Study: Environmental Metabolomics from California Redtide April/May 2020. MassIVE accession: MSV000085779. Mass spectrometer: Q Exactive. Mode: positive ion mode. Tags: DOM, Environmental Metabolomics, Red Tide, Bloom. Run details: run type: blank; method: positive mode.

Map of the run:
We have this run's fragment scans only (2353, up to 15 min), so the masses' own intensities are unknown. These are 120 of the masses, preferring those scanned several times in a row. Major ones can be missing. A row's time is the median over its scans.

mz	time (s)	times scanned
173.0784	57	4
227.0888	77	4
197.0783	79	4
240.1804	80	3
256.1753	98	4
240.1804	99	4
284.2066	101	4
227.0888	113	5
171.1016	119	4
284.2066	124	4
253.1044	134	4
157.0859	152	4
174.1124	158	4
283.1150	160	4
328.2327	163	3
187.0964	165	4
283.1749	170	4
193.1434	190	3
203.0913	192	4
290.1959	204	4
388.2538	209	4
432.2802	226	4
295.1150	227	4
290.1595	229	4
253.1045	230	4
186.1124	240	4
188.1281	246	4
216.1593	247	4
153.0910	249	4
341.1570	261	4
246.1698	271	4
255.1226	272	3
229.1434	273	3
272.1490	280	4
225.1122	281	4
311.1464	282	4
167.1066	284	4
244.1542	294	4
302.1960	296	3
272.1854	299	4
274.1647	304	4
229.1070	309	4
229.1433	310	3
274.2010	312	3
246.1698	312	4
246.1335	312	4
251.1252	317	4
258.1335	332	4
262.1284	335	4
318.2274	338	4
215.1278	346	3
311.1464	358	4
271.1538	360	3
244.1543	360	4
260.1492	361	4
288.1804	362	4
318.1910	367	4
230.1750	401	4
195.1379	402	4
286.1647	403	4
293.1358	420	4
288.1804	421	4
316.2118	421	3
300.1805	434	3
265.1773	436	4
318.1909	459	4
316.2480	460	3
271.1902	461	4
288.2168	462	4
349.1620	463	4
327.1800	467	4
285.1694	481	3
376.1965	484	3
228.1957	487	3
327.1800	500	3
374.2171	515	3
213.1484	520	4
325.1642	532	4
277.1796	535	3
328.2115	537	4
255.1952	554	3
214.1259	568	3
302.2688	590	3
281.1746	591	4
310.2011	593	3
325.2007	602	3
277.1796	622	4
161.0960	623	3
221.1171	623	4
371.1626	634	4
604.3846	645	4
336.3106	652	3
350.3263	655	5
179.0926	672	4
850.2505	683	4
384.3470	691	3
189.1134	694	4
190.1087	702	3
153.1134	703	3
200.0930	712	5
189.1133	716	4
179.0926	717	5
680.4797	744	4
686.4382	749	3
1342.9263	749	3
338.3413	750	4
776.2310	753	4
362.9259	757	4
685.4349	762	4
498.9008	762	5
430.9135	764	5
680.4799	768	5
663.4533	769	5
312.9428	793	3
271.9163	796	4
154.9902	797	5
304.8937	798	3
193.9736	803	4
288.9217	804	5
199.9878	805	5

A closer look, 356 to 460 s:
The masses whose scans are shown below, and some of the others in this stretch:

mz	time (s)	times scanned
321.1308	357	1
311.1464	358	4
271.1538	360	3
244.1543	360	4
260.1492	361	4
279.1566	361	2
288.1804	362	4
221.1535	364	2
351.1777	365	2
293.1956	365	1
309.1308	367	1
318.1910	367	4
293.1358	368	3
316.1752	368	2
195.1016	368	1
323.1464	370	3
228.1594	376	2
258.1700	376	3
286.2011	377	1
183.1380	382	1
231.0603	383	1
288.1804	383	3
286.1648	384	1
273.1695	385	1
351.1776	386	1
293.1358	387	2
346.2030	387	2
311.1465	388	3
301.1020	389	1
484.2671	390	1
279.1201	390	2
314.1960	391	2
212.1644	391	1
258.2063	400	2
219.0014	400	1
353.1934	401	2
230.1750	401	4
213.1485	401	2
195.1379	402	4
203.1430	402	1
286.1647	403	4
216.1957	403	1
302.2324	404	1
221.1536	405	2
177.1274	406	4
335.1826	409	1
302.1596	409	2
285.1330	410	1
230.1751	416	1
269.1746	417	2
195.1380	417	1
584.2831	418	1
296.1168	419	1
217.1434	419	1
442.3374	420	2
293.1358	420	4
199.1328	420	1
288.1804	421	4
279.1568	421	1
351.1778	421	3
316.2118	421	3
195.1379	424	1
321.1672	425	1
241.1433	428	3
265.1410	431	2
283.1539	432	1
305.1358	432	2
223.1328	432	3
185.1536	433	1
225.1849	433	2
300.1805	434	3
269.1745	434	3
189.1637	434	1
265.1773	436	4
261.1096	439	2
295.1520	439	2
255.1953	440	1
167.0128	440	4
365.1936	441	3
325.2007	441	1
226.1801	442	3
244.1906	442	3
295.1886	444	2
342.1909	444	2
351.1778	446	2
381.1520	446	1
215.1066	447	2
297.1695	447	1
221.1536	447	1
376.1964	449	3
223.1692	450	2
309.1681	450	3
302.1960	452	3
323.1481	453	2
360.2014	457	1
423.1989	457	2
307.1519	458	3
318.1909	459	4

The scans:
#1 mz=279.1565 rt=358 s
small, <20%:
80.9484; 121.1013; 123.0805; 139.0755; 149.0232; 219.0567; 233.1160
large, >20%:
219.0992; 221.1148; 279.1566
Ion C14H24NaO4+, likely [M+Na]+ of C14H24O4; structure open. (p = 0.82).
Annotated peaks: 279.1566 precursor; 221.1148 C11H18NaO3+ loss of C3H6O; 219.0992 C11H16NaO3+ loss of C3H8O

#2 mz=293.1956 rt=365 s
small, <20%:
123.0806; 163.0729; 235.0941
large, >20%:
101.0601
Small ions: 101.0601 C5H9O2+. Candidate ion formulas, none certain: C14H29O6+ 0.65. If right, neutral C14H28O6, [M+H]+.

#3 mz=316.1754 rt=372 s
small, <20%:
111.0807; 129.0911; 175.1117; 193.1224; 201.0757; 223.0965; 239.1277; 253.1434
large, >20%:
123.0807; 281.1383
Ion C15H26NO6+, likely [M+NH4]+ of C15H22O6; structure open. (p = 0.99).
Annotated peaks: 281.1383 C15H21O5+ loss of H2O + NH3; 253.1434 C14H21O4+ loss of CH5NO2; 239.1277 C13H19O4+ loss of C2H7NO2; 223.0965 C12H15O4+; 201.0757 C9H13O5+; 193.1224 C12H17O2+; 175.1117 C12H15O+; 129.0911 C7H13O2+; 111.0807 C7H11O+

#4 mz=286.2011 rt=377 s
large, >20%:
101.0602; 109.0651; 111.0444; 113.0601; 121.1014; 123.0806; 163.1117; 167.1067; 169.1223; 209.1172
Ion C15H28NO4+, likely [M+NH4]+ of C15H24O4; structure open. (p = 0.99).
Annotated peaks: 209.1172 C12H17O3+; 169.1223 C10H17O2+; 167.1067 C10H15O2+; 113.0601 C6H9O2+; 111.0444 C6H7O2+; 109.0651 C7H9O+; 101.0602 C5H9O2+

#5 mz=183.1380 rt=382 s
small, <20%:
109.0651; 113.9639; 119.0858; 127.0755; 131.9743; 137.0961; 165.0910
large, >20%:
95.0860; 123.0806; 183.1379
The ion is C11H19O2+. (p = 1.00).
Annotated peaks: 183.1379 precursor; 127.0755 C7H11O2+ loss of C4H8; 119.0858 C9H11+; 109.0651 C7H9O+ loss of C4H10O; 95.0860 C7H11+ loss of C4H8O2

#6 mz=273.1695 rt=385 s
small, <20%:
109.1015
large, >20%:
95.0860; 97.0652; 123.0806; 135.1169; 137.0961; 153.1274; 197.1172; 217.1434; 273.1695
The ion is C14H25O5+. (p = 0.91).
Annotated peaks: 273.1695 precursor; 217.1434 C11H21O4+ loss of C3H4O; 197.1172 C11H17O3+ loss of C3H8O2; 153.1274 C10H17O+; 135.1169 C10H15+; 109.1015 C8H13+; 97.0652 C6H9O+; 95.0860 C7H11+

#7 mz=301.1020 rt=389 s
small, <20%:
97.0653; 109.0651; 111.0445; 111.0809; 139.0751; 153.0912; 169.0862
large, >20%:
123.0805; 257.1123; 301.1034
Neutral losses: CO2 to 257.1123. Small ions: 111.0809 C7H11O+, 111.0445 C6H7O2+, 109.0651 C7H9O+, 97.0653 C6H9O+.

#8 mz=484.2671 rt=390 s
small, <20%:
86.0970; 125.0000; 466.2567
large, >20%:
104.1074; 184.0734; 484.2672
Ion C21H43NO9P+, likely [M+H]+ of C21H42NO9P; structure open. (p = 0.97). Likely class: Glycerophospholipids.
Annotated peaks: 484.2672 precursor; 466.2567 C21H41NO8P+ loss of H2O; 184.0734 C5H15NO4P+; 125.0000 C2H6O4P+; 104.1074 C5H14NO+; 86.0970 C5H12N+

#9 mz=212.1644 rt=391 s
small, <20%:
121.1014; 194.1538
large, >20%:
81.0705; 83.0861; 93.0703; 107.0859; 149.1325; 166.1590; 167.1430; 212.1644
The ion is C12H22NO2+. (p = 1.00).
Annotated peaks: 212.1644 precursor; 194.1538 C12H20NO+ loss of H2O; 167.1430 C11H19O+ loss of CH3NO; 166.1590 C11H20N+ loss of CH2O2; 149.1325 C11H17+ loss of CH5NO2; 107.0859 C8H11+; 93.0703 C7H9+; 83.0861 C6H11+; 81.0705 C6H9+

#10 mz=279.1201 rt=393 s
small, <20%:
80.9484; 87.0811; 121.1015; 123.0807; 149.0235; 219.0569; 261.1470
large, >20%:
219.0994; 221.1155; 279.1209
The ion is C13H20NaO5+. This ion alone may not settle the call. (p = 0.97).
Annotated peaks: 279.1209 precursor; 221.1155 C11H18NaO3+ loss of C2H2O2; 219.0994 C11H16NaO3+ loss of C2H4O2; 149.0235 C8H5O3+; 87.0811 C5H11O+

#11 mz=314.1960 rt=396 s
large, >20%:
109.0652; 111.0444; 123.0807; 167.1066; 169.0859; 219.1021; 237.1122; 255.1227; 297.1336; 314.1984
Ion C16H28NO5+, likely [M+NH4]+ of C16H24O5; structure open. (p = 0.91).
Annotated peaks: 314.1984 precursor; 255.1227 C13H19O5+ loss of C3H9N; 237.1122 C13H17O4+; 219.1021 C13H15O3+; 169.0859 C9H13O3+; 167.1066 C10H15O2+; 111.0444 C6H7O2+; 109.0652 C7H9O+

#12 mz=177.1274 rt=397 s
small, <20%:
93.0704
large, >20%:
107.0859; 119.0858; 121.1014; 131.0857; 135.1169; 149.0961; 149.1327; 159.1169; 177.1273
The ion is C12H17O+. (p = 1.00).
Annotated peaks: 177.1273 precursor; 159.1169 C12H15+ loss of H2O; 149.1327 C11H17+ loss of CO; 149.0961 C10H13O+ loss of C2H4; 135.1169 C10H15+ loss of C2H2O; 131.0857 C10H11+ loss of C2H6O; 119.0858 C9H11+ loss of C3H6O; 107.0859 C8H11+ loss of C4H6O; 93.0704 C7H9+ loss of C5H8O

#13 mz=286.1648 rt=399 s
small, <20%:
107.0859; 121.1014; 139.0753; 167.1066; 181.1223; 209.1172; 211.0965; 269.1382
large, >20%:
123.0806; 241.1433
The ion is C14H24NO5+. (p = 1.00).
Annotated peaks: 241.1433 C13H21O4+ loss of CH3NO; 211.0965 C11H15O4+ loss of C3H9NO; 209.1172 C12H17O3+ loss of C2H7NO2; 181.1223 C11H17O2+; 167.1066 C10H15O2+; 139.0753 C8H11O2+; 107.0859 C8H11+

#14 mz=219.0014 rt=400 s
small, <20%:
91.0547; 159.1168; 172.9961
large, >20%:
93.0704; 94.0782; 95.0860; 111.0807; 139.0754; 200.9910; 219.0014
Ion C8H12BrO2+, likely [M+H]+ of C8H11BrO2; structure open. (p = 0.94).
Annotated peaks: 219.0014 precursor; 200.9910 C8H10BrO+ loss of H2O; 172.9961 C7H10Br+ loss of CH2O2; 139.0754 C8H11O2+ loss of HBr; 111.0807 C7H11O+; 95.0860 C7H11+; 93.0704 C7H9+; 91.0547 C7H7+

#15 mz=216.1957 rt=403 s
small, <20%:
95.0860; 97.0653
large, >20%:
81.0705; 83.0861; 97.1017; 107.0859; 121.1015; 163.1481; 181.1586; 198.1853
The ion is C12H26NO2+. (p = 1.00).
Annotated peaks: 198.1853 C12H24NO+ loss of H2O; 181.1586 C12H21O+ loss of H2O + NH3; 163.1481 C12H19+ loss of 2 H2O + NH3; 107.0859 C8H11+; 97.1017 C7H13+; 97.0653 C6H9O+; 95.0860 C7H11+; 83.0861 C6H11+; 81.0705 C6H9+

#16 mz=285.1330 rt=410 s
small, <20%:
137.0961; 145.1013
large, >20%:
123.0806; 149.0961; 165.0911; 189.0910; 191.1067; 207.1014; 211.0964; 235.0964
Ion C14H21O6+, likely [M+H]+ of C14H20O6; structure open. (p = 0.90).
Annotated peaks: 235.0964 C13H15O4+; 211.0964 C11H15O4+ loss of C3H6O2; 207.1014 C12H15O3+ loss of C2H6O3; 191.1067 C12H15O2+ loss of C2H6O4; 189.0910 C12H13O2+; 165.0911 C10H13O2+; 149.0961 C10H13O+; 145.1013 C11H13+

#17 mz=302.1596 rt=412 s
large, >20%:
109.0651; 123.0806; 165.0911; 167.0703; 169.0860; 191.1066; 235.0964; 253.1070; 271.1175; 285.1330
Elutes with scan 16, and together they fit one molecule, C14H20O6, as [M+H]+ there and [M+NH4]+ here. So this ion is probably C14H24NO6+.
Annotated peaks: 253.1070 C13H17O5+; 235.0964 C13H15O4+; 191.1066 C12H15O2+; 169.0860 C9H13O3+; 167.0703 C9H11O3+; 165.0911 C10H13O2+; 109.0651 C7H9O+

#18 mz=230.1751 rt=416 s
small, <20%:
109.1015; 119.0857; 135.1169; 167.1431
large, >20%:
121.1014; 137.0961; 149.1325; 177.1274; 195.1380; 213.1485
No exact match. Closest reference: 2-((1S)-1-Hydroxypentyl)-4-methoxy-2,3-dihydropyran-6-one, CCCCC(O)C1CC(OC)=CC(=O)O1 ([M+NH4]+ 232.1543), shifted by -1.9793 (+CH2 -O). Ion C12H24NO3+, neutral C12H20O3. The scaffold is a hypothesis.
Annotated peaks: 213.1485 C12H21O3+ loss of NH3; 195.1380 C12H19O2+ loss of H2O + NH3; 177.1274 C12H17O+ loss of 2 H2O + NH3; 167.1431 C11H19O+ loss of CH5NO2; 149.1325 C11H17+; 135.1169 C10H15+; 119.0857 C9H11+; 109.1015 C8H13+

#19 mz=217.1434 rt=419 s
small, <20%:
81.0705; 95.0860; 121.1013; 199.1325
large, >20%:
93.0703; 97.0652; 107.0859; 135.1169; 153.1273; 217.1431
Likely Undecanedioic acid, O=C(O)CCCCCCCCCC(=O)O (C11H20O4, [M+H]+). (p = 0.75). Likely class: Fatty Acyls.
Annotated peaks: 217.1431 precursor; 153.1273 C10H17O+ loss of CH2O2 + H2O; 135.1169 C10H15+; 107.0859 C8H11+; 97.0652 C6H9O+; 95.0860 C7H11+; 93.0703 C7H9+; 81.0705 C6H9+
Possible structures for C11H20O4 [M+H]+ (probability): Undecanedioic acid, O=C(O)CCCCCCCCCC(=O)O 75%; other 25%

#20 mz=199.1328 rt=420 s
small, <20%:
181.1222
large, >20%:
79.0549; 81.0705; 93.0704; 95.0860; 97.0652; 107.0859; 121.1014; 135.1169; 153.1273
Appears at about the same time as scan 19, and the two masses fit one molecule, C11H20O4, as [M+H]+ there and [M+H-H2O]+ here. That would make the ion C11H19O3+.
Annotated peaks: 181.1222 C11H17O2+ loss of H2O; 153.1273 C10H17O+ loss of CH2O2; 135.1169 C10H15+ loss of CH2O2 + H2O; 107.0859 C8H11+ loss of C3H8O3; 97.0652 C6H9O+; 95.0860 C7H11+; 93.0704 C7H9+; 81.0705 C6H9+; 79.0549 C6H7+

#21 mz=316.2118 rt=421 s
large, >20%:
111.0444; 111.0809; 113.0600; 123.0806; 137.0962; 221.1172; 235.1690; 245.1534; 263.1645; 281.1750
Ion C16H30NO5+, likely [M+NH4]+ of C16H26O5; structure open. (p = 0.99).
Annotated peaks: 281.1750 C16H25O4+ loss of H2O + NH3; 263.1645 C16H23O3+ loss of 2 H2O + NH3; 221.1172 C13H17O3+; 113.0600 C6H9O2+; 111.0809 C7H11O+; 111.0444 C6H7O2+

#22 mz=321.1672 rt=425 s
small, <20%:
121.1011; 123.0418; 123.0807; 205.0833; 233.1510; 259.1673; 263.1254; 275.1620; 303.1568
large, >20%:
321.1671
Appears at about the same time as scan 21, and the two masses fit one molecule, C16H26O5, as [M+NH4]+ there and [M+Na]+ here. So this ion is probably C16H26NaO5+.
Annotated peaks: 321.1671 precursor; 303.1568 C16H24NaO4+ loss of H2O; 275.1620 C15H24NaO3+ loss of CH2O2; 263.1254 C13H20NaO4+ loss of C3H6O; 259.1673 C15H24NaO2+ loss of CH2O3; 233.1510 C13H22NaO2+ loss of C3H4O3; 205.0833 C10H14NaO3+; 123.0418 C5H8NaO2+

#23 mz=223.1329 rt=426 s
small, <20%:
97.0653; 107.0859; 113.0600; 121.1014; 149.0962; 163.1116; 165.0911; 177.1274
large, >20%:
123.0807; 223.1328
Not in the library, but it fragments like 1,2-Dihydro-alpha-santonin (CC1=C2C3OC(=O)C(C)C3CCC2(C)CCC1=O) offset by -26.0157 = -C2H2. Likely C13H18O3, observed as [M+H]+. The formula is firmer than the structure.
Annotated peaks: 223.1328 precursor; 177.1274 C12H17O+ loss of CH2O2; 165.0911 C10H13O2+ loss of C3H6O; 163.1116 C11H15O+ loss of C2H4O2; 149.0962 C10H13O+ loss of C3H6O2; 107.0859 C8H11+; 97.0653 C6H9O+

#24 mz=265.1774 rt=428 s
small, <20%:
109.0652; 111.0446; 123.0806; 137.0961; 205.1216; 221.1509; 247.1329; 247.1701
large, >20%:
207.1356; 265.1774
Best ion formula, uncertain: C14H26NaO3+. (p = 0.82).
Annotated peaks: 265.1774 precursor; 207.1356 C11H20NaO2+ loss of C3H6O; 109.0652 C7H9O+

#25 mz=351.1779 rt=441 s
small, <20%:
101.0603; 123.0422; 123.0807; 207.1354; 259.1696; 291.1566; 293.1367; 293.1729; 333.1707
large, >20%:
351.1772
Best ion formula, uncertain: C17H28NaO6+. (p = 0.75).
Annotated peaks: 351.1772 precursor; 293.1729 C15H26NaO4+ loss of C2H2O2; 293.1367 C14H22NaO5+ loss of C3H6O; 291.1566 C15H24NaO4+ loss of C2H4O2; 259.1696 C17H23O2+; 207.1354 C11H20NaO2+; 123.0422 C5H8NaO2+; 101.0603 C5H9O2+

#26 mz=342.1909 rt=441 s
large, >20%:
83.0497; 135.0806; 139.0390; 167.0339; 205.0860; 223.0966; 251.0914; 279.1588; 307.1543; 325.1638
Ion C17H28NO6+, likely [M+NH4]+ of C17H24O6; structure open. (p = 0.96).
Annotated peaks: 307.1543 C17H23O5+ loss of H2O + NH3; 223.0966 C12H15O4+; 167.0339 C8H7O4+; 139.0390 C7H7O3+; 135.0806 C9H11O+; 83.0497 C5H7O+

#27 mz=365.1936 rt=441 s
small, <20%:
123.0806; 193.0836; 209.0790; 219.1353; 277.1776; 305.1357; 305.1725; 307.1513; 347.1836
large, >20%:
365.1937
Ion C18H30NaO6+, likely [M+Na]+ of C18H30O6; structure open. (p = 0.71).
Annotated peaks: 365.1937 precursor; 347.1836 C18H28NaO5+ loss of H2O; 305.1725 C16H26NaO4+ loss of C2H4O2; 277.1776 C15H26NaO3+ loss of C3H4O3; 219.1353 C12H20NaO2+; 209.0790 C9H14NaO4+; 193.0836 C9H14NaO3+

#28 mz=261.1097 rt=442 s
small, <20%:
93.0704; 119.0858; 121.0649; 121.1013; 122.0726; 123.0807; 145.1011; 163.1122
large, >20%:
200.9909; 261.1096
Best ion formula, uncertain: C13H18NaO4+. This ion alone may not settle the call. (p = 0.86).
Annotated peaks: 261.1096 precursor; 163.1122 C11H15O+ loss of C2H3NaO3; 145.1011 C11H13+; 122.0726 C8H10O+•; 121.0649 C8H9O+; 119.0858 C9H11+; 93.0704 C7H9+

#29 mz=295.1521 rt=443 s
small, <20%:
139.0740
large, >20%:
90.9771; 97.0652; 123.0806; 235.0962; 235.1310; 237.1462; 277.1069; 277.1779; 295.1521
Best ion formula, uncertain: C14H24NaO5+. This ion alone may not settle the call. (p = 0.78).
Annotated peaks: 295.1521 precursor; 237.1462 C12H22NaO3+ loss of C2H2O2; 235.1310 C12H20NaO3+ loss of C2H4O2; 139.0740 C6H12NaO2+; 97.0652 C6H9O+

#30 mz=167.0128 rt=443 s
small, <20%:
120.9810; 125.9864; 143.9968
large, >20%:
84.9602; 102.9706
Likely inorganic or metal-containing ion. (p = 0.80)

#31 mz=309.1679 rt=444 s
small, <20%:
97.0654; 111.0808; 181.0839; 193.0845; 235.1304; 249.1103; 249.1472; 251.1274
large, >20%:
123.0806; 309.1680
Ion C15H26NaO5+, likely [M+Na]+ of C15H26O5; structure open. This scan alone may not settle the call. (p = 0.72).
Annotated peaks: 309.1680 precursor; 249.1472 C13H22NaO3+ loss of C2H4O2; 249.1103 C12H18NaO4+ loss of C3H8O; 235.1304 C12H20NaO3+ loss of C3H6O2; 193.0845 C9H14NaO3+; 181.0839 C8H14NaO3+; 111.0808 C7H11O+; 97.0654 C6H9O+

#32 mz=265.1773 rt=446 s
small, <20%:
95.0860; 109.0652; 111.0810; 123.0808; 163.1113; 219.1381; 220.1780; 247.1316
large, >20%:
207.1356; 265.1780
Best ion formula, uncertain: C14H26NaO3+. (p = 0.82).
Annotated peaks: 265.1780 precursor; 207.1356 C11H20NaO2+ loss of C3H6O; 109.0652 C7H9O+

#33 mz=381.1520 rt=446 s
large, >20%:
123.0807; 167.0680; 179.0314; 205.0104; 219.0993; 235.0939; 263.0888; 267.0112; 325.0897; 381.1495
Neutral losses: C4H8 to 325.0897, C6H10O4 to 235.0939, C6H10O5 to 219.0993.

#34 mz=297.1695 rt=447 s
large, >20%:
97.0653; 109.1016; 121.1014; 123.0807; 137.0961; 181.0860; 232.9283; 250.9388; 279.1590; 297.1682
The ion is C16H25O5+. (p = 0.99).
Annotated peaks: 297.1682 precursor; 279.1590 C16H23O4+ loss of H2O; 181.0860 C10H13O3+; 109.1016 C8H13+; 97.0653 C6H9O+

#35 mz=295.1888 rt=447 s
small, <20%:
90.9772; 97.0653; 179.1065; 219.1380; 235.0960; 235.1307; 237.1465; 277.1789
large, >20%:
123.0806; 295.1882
Neutral losses: H2O to 277.1789. Small ions: 97.0653 C6H9O+.

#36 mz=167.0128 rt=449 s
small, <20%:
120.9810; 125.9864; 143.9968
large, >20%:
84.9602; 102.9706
Likely inorganic or metal-containing ion. (p = 0.80)

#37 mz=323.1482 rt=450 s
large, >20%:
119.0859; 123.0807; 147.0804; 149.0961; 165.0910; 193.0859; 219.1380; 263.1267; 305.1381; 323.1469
Neutral losses: H2O to 305.1381. Small ions: 119.0859 C9H11+. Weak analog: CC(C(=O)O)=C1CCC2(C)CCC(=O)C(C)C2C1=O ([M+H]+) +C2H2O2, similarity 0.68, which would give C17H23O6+.

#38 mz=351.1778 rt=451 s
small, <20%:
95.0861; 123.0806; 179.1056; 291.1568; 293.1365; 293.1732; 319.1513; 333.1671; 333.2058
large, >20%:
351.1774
Best ion formula, uncertain: C17H28NaO6+. (p = 0.75).
Annotated peaks: 351.1774 precursor; 333.1671 C17H26NaO5+ loss of H2O; 293.1732 C15H26NaO4+ loss of C2H2O2; 293.1365 C14H22NaO5+ loss of C3H6O; 291.1568 C15H24NaO4+ loss of C2H4O2; 179.1056 C9H16NaO2+; 95.0861 C7H11+

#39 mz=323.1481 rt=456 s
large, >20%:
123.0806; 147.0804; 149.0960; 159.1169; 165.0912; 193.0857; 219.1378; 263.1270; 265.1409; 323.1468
Best ion formula, uncertain: C17H23O6+. This scan alone may not settle the call. (p = 0.85).
Annotated peaks: 323.1468 precursor; 219.1378 C14H19O2+; 193.0857 C11H13O3+; 165.0912 C10H13O2+; 159.1169 C12H15+; 149.0960 C10H13O+; 147.0804 C10H11O+

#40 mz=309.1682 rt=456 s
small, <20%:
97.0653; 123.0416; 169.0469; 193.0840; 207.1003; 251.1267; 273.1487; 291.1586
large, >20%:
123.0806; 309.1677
Best ion formula, uncertain: C15H26NaO5+. (p = 0.63).
Annotated peaks: 309.1677 precursor; 291.1586 C15H24NaO4+ loss of H2O; 251.1267 C12H20NaO4+ loss of C3H6O; 207.1003 C10H16NaO3+; 193.0840 C9H14NaO3+; 169.0469 C6H10NaO4+; 123.0416 C5H8NaO2+; 97.0653 C6H9O+

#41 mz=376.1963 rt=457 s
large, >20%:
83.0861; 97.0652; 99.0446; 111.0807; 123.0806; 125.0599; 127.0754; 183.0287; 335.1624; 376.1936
Best ion formula, uncertain: C17H30NO8+. This ion alone may not settle the call. (p = 0.84).
Annotated peaks: 376.1936 precursor; 183.0287 C8H7O5+; 127.0754 C7H11O2+; 125.0599 C7H9O2+; 111.0807 C7H11O+; 99.0446 C5H7O2+; 97.0652 C6H9O+; 83.0861 C6H11+

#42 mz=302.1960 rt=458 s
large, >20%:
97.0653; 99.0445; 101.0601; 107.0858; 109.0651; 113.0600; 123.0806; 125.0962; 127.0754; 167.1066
The ion is C15H28NO5+. (p = 0.98).
Annotated peaks: 167.1066 C10H15O2+; 127.0754 C7H11O2+; 125.0962 C8H13O+; 113.0600 C6H9O2+; 109.0651 C7H9O+; 107.0858 C8H11+; 101.0601 C5H9O2+; 99.0445 C5H7O2+; 97.0653 C6H9O+

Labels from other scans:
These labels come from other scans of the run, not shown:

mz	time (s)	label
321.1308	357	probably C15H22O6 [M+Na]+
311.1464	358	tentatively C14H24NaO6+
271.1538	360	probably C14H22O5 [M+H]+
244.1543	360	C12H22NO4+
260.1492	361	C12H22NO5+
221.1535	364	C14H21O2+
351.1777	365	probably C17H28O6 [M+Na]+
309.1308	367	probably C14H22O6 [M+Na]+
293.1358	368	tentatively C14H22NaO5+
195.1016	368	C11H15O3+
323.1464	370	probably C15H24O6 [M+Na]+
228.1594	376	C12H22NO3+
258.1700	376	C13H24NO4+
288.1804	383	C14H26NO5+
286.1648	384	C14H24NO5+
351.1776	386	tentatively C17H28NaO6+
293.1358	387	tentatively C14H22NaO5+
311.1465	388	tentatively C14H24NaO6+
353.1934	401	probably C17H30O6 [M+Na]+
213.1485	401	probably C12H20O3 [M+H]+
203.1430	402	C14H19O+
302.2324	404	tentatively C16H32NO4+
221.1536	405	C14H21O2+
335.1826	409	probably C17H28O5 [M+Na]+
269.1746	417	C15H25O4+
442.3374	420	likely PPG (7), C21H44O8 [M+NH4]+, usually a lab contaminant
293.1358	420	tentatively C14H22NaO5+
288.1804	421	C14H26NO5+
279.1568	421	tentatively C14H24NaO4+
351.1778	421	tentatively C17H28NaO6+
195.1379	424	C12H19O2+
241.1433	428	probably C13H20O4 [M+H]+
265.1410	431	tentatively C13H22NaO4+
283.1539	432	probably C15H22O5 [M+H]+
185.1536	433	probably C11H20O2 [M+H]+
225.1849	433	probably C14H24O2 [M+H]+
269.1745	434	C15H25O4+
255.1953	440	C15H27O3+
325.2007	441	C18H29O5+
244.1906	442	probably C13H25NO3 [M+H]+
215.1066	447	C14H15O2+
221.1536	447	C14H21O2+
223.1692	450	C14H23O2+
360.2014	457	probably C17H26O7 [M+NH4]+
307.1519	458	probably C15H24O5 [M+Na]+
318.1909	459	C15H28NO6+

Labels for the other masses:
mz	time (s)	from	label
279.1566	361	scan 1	probably C14H24O4 [M+Na]+
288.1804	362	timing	probably [M+NH4]+ of the molecule that gives 271.1538 (C14H22O5)
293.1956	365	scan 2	unknown
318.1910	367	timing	probably [M+NH4]+ of the molecule that gives 323.1464 (C15H24O6)
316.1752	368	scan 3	probably C15H22O6 [M+NH4]+
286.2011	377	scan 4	probably C15H24O4 [M+NH4]+
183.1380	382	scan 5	C11H19O2+
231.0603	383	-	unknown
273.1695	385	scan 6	C14H25O5+
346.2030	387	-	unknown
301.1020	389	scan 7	unknown
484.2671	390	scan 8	probably C21H42NO9P [M+H]+
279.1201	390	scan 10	probably C13H20NaO5+
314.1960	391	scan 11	probably C16H24O5 [M+NH4]+
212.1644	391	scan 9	C12H22NO2+
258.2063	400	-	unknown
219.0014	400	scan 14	probably C8H11BrO2 [M+H]+
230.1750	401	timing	probably [M+NH4]+ of the molecule that gives 213.1485 (C12H20O3)
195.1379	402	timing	probably [M+H-H2O]+ of the molecule that gives 213.1485 (C12H20O3)
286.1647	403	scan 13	C14H24NO5+
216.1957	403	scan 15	C12H26NO2+
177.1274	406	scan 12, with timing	probably [M+H-2H2O]+ of the molecule that gives 213.1485 (C12H20O3)
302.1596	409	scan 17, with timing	probably [M+NH4]+ of the molecule that gives 285.1330 (C14H20O6)
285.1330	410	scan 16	probably C14H20O6 [M+H]+
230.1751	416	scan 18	probably C12H20O3 [M+NH4]+
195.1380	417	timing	probably [M+H-H2O]+ of the molecule that gives 230.1751 (C12H20O3)
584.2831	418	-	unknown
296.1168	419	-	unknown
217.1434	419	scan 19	likely Undecanedioic acid, C11H20O4 [M+H]+
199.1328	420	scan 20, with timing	probably [M+H-H2O]+ of the molecule that gives 217.1434 (likely Undecanedioic acid)
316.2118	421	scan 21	probably C16H26O5 [M+NH4]+
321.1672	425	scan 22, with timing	probably [M+Na]+ of the molecule that gives 316.2118 (C16H26O5)
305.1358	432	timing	probably [M+Na]+ of the molecule that gives 283.1539 (C15H22O5)
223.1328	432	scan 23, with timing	probably [M+H-H2O]+ of the molecule that gives 241.1433 (C13H20O4)
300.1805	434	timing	probably [M+NH4]+ of the molecule that gives 283.1539 (C15H22O5)
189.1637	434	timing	probably [M+H-2H2O]+ of the molecule that gives 225.1849 (C14H24O2)
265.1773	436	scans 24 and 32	tentatively C14H26NaO3+
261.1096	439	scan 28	tentatively C13H18NaO4+
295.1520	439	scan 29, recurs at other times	tentatively C14H24NaO5+ (perhaps background, or a peak's tail)
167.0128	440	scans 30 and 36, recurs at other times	probably an inorganic or metal-containing ion (perhaps background, or a peak's tail)
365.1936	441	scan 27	probably C18H30O6 [M+Na]+
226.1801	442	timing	probably [M+H-H2O]+ of the molecule that gives 244.1906 (C13H25NO3)
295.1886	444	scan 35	unknown
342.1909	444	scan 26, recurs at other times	probably C17H24O6 [M+NH4]+ (perhaps background, or a peak's tail)
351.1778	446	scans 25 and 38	tentatively C17H28NaO6+
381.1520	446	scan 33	unknown
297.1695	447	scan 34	C16H25O5+
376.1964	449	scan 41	tentatively C17H30NO8+
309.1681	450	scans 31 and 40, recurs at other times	probably C15H26O5 [M+Na]+ (perhaps background, or a peak's tail)
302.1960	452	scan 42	C15H28NO5+
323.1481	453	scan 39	tentatively C17H23O6+
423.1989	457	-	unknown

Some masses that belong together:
- At 360 s, 2 masses probably come from one molecule, C14H22O5: 271.1538 [M+H]+ and 288.1804 [M+NH4]+.
- At 370 s, 2 masses probably come from one molecule, C15H24O6: 323.1464 [M+Na]+ and 318.1910 [M+NH4]+.
- At 401 s, 4 masses probably come from one molecule, C12H20O3: 213.1485 [M+H]+, 230.1750 [M+NH4]+, 195.1379 [M+H-H2O]+ and 177.1274 [M+H-2H2O]+.
- At 410 s, 2 masses probably come from one molecule, C14H20O6: 285.1330 [M+H]+ and 302.1596 [M+NH4]+.
- At 416 s, 2 masses probably come from one molecule, C12H20O3: 230.1751 [M+NH4]+ and 195.1380 [M+H-H2O]+.
- At 419 s, 2 masses probably come from one molecule, likely Undecanedioic acid (C11H20O4): 217.1434 [M+H]+ and 199.1328 [M+H-H2O]+.
- At 421 s, 2 masses probably come from one molecule, C16H26O5: 316.2118 [M+NH4]+ and 321.1672 [M+Na]+.
- At 428 s, 2 masses probably come from one molecule, C13H20O4: 241.1433 [M+H]+ and 223.1328 [M+H-H2O]+.
- At 432 s, 3 masses probably come from one molecule, C15H22O5: 283.1539 [M+H]+, 305.1358 [M+Na]+ and 300.1805 [M+NH4]+.
- At 433 s, 2 masses probably come from one molecule, C14H24O2: 225.1849 [M+H]+ and 189.1637 [M+H-2H2O]+.
- At 442 s, 2 masses probably come from one molecule, C13H25NO3: 244.1906 [M+H]+ and 226.1801 [M+H-H2O]+.